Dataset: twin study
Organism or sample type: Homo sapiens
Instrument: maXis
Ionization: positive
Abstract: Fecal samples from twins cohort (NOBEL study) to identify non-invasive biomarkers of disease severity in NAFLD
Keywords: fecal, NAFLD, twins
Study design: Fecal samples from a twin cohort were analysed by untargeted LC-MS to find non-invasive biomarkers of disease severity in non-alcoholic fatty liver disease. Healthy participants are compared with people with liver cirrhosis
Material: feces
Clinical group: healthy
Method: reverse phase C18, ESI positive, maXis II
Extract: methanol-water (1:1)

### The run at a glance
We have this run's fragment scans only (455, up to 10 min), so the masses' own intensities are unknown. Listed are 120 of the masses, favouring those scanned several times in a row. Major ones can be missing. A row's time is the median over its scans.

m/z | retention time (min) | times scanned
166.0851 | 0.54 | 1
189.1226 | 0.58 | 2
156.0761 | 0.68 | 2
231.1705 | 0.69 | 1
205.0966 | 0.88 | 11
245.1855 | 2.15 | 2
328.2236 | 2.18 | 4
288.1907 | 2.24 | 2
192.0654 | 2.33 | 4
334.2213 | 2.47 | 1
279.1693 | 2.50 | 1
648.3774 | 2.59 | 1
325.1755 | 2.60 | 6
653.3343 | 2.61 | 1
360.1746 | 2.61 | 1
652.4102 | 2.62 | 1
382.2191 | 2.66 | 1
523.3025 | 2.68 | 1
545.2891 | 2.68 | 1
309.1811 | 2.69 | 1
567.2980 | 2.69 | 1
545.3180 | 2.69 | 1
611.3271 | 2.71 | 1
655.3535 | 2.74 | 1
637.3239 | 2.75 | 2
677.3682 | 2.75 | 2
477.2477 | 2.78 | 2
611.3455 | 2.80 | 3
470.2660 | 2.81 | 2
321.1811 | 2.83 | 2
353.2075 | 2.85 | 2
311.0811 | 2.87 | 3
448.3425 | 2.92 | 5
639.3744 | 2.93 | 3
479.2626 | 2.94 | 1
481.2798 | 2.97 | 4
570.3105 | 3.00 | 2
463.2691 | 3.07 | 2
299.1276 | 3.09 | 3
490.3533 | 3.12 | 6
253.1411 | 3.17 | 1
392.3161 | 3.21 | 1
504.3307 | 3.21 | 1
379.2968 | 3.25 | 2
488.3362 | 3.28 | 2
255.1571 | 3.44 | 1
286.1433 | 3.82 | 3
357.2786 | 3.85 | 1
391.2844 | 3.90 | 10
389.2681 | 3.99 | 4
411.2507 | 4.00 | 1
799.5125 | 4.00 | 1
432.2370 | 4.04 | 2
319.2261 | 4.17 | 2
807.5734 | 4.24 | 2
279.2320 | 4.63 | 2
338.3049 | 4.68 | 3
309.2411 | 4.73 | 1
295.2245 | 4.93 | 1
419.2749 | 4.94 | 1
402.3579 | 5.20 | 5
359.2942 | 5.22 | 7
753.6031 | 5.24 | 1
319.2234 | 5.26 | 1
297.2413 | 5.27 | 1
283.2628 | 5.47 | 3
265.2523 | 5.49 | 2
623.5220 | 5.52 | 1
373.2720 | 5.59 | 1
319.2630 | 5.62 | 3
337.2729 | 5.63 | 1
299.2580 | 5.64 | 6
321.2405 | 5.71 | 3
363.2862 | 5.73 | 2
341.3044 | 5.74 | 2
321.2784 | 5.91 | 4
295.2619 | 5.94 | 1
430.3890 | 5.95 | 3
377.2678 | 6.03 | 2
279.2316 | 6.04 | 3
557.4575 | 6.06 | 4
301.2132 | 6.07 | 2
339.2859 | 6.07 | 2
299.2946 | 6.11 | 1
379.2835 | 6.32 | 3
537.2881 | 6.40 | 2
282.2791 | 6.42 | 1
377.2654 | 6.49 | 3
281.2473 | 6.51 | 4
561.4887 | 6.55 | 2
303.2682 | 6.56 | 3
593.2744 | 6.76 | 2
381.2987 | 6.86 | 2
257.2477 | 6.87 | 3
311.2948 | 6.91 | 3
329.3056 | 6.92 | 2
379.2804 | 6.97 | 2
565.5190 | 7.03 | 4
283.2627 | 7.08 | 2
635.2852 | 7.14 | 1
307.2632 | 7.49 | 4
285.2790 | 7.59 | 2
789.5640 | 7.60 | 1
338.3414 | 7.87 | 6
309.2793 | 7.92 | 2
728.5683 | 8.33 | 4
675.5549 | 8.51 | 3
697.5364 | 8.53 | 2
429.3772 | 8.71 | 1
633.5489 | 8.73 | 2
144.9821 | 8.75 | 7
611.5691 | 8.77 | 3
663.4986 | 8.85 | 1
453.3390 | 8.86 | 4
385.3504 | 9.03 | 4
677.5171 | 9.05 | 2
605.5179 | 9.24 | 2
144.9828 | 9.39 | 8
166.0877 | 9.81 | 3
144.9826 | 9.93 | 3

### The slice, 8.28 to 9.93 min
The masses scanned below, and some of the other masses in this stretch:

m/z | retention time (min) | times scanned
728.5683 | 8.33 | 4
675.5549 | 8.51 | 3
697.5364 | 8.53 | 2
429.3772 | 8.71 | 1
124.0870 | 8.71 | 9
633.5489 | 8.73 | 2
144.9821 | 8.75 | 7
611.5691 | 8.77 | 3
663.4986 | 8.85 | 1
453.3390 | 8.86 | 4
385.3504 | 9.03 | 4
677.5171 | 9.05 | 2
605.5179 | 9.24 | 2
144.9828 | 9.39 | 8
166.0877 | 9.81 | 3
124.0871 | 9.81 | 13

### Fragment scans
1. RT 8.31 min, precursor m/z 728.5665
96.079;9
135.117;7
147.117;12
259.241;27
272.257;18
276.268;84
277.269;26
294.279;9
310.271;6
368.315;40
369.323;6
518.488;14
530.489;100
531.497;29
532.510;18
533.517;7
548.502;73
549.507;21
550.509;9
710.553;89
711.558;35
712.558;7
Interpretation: [M+H]+ of HexCer 35:2;O3, C41H77NO9. Estimated probability 0.94.
Peak formulas, by exact mass:
- 135.117 C10H15+
- 147.117 C11H15+
- 259.241 C19H31+
- 272.257 C16H34NO2+
- 276.268 C19H34N+
- 294.279 C19H36NO+
- 310.271 C19H36NO2+
- 368.315 C22H42NO3+
- 518.488 C34H64NO2+
- 530.489 C35H64NO2+
- 531.497 C32H67O5+
- 532.510 C35H66NO2+
- 548.502 C35H66NO3+
- 710.553 C41H76NO8+ (H2O lost)

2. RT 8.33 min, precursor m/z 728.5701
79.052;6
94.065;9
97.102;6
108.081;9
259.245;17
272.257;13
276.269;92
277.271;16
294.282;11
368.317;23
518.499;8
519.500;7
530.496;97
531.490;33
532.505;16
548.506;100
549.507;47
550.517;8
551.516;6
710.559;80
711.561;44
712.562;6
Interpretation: Best ion formula, uncertain: C41H78NO9+. A better scan would help confirm this.

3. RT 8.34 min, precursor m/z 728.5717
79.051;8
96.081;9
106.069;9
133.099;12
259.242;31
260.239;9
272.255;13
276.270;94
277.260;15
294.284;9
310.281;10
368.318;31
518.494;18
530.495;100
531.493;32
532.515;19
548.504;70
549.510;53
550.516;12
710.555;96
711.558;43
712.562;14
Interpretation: The ion is C41H78NO9+. Estimated probability 1.00. Likely class: Sphingolipids.
Peak formulas, by exact mass:
- 96.081 C6H10N+
- 259.242 C19H31+
- 518.494 C34H64NO2+
- 548.504 C35H66NO3+
- 550.516 C35H68NO3+
- 710.555 C41H76NO8+ (H2O lost)

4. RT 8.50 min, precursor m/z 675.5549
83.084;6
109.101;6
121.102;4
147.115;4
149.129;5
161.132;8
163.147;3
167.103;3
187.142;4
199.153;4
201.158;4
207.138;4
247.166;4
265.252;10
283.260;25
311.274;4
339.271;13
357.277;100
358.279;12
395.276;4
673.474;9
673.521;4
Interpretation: Best ion formula, uncertain: C42H75O6+. A better scan would help confirm this. Estimated probability 0.83.
Peak formulas, by exact mass:
- 109.101 C8H13+
- 161.132 C12H17+
- 265.252 C18H33O+
- 283.260 C18H35O2+
- 311.274 C23H35+
- 357.277 C24H37O2+

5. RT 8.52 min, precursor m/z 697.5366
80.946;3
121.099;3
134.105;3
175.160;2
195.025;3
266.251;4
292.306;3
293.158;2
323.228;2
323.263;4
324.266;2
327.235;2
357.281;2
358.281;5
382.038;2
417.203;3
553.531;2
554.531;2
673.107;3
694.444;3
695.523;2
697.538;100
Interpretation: Best ion formula, uncertain: C42H74NaO6+. This ion alone may not settle the call.

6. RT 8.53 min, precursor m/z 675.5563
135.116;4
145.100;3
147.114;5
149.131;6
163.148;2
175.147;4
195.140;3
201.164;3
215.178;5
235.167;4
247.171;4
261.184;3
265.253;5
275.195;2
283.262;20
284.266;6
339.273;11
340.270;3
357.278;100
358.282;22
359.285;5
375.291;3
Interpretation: Ion C42H75O6+, likely [M+H]+ of C42H74O6; structure open. Estimated probability 0.88. Likely class: Steroids and steroid derivatives.
Peak formulas, by exact mass:
- 135.116 C10H15+
- 215.178 C16H23+
- 235.167 C15H23O2+
- 265.253 C18H33O+
- 283.262 C18H35O2+
- 357.278 C24H37O2+
Structure candidates for C42H74O6 [M+H]+, most likely first:
- CCCCCCC(O)CCCCCCCCCCC(=O)OC1CCC2(C)C(CCC3C2CC(O)C2(C)C(C(C)CCC(=O)O)CCC32)C1 (in silico): 8%
- CCCCCCC(O)CCCCCCCCCCC(=O)OC1CCC2(C)C(C1)CC(O)C1C2CCC2(C)C(C(C)CCC(=O)O)CCC12 (in silico): 6%
- other: 86%

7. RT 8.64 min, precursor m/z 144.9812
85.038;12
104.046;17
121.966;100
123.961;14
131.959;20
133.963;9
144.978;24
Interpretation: Reads as inorganic or metal-containing ion. Estimated probability 0.80.

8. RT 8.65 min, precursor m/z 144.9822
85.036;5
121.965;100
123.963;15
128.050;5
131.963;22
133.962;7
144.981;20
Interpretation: Reads as inorganic or metal-containing ion. Estimated probability 0.80.

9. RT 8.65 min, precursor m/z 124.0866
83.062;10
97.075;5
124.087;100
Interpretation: The ion is C6H10N3+. A better scan would help confirm this.

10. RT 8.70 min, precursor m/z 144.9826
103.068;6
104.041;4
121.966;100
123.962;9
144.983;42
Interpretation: Reads as inorganic or metal-containing ion. Estimated probability 0.80.

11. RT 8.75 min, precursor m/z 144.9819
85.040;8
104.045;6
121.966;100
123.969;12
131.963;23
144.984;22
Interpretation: Best ion formula, uncertain: C5H2N2NaS+. A better scan would help confirm this. Much of the strong signal is not assigned to this ion.

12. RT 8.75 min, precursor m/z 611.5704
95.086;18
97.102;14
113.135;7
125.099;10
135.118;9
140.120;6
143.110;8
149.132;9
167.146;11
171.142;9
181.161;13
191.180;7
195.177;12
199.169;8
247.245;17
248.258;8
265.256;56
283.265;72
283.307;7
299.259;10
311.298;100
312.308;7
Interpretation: Small ions: 149.132 C11H17+, 97.102 C7H13+.

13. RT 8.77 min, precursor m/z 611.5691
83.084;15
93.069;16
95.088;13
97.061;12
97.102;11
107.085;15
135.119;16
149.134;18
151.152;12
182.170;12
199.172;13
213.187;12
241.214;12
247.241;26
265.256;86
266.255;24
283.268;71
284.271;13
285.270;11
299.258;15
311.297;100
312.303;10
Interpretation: Small ions: 107.085 C8H11+, 97.102 C7H13+, 93.069 C7H9+.

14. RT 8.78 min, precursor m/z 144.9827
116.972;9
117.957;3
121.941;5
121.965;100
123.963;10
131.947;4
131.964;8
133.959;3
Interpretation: Reads as inorganic or metal-containing ion. Estimated probability 0.80.

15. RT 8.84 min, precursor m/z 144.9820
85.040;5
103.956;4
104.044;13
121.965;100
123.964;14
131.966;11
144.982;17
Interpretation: Reads as inorganic or metal-containing ion. Estimated probability 0.80.

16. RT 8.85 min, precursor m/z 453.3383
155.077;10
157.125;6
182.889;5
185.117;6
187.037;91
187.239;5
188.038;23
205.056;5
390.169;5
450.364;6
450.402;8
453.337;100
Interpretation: Best ion formula, uncertain: C30H45O3+. A better scan would help confirm this. Estimated probability 0.64.
Peak formulas, by exact mass:
- 185.117 C10H17O3+
- 187.037 C11H7O3+
- 453.337 precursor

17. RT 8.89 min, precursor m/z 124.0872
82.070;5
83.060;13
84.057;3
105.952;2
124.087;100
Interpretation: The ion is C6H10N3+. Estimated probability 1.00.
Peak formulas, by exact mass:
- 83.060 C4H7N2+ (C2H3N lost)
- 124.087 precursor

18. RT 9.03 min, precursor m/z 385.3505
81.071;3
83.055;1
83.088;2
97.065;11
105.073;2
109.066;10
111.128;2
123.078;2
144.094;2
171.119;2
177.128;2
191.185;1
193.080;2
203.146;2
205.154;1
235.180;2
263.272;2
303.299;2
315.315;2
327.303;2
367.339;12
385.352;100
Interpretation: Mass differences fit H2O to 367.339.

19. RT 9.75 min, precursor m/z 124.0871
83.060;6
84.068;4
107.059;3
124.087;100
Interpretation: The ion is C6H10N3+. Estimated probability 1.00.
Peak formulas, by exact mass:
- 83.060 C4H7N2+ (C2H3N lost)
- 107.059 C6H7N2+ (NH3 lost)
- 124.087 precursor

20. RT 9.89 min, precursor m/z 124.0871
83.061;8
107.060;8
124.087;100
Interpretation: The ion is C6H10N3+. Estimated probability 1.00.
Peak formulas, by exact mass:
- 83.061 C4H7N2+ (C2H3N lost)
- 107.060 C6H7N2+ (NH3 lost)
- 124.087 precursor

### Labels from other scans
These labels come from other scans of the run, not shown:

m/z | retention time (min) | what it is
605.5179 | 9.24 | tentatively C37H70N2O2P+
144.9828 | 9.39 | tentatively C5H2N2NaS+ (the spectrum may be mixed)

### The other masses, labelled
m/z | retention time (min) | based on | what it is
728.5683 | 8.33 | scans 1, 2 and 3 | HexCer 35:2;O3, C41H77NO9 [M+H]+
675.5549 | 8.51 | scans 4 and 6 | probably C42H74O6 [M+H]+
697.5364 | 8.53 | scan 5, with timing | probably [M+Na]+ of the molecule that gives 675.5549 (C42H74O6)
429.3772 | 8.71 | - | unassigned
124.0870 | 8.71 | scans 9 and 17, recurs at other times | probably C6H10N3+ (perhaps background, or a peak's tail)
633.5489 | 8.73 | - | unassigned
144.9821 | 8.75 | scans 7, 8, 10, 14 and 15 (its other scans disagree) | probably an inorganic or metal-containing ion
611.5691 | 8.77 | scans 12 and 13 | unassigned
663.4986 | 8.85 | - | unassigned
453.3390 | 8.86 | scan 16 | tentatively C30H45O3+
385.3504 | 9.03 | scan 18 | unassigned
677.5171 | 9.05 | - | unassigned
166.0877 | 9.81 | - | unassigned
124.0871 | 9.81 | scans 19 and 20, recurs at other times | C6H10N3+ (perhaps background, or a peak's tail)

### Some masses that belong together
- At 8.51 min, 2 masses probably come from one molecule, C42H74O6: 675.5549 [M+H]+ and 697.5364 [M+Na]+.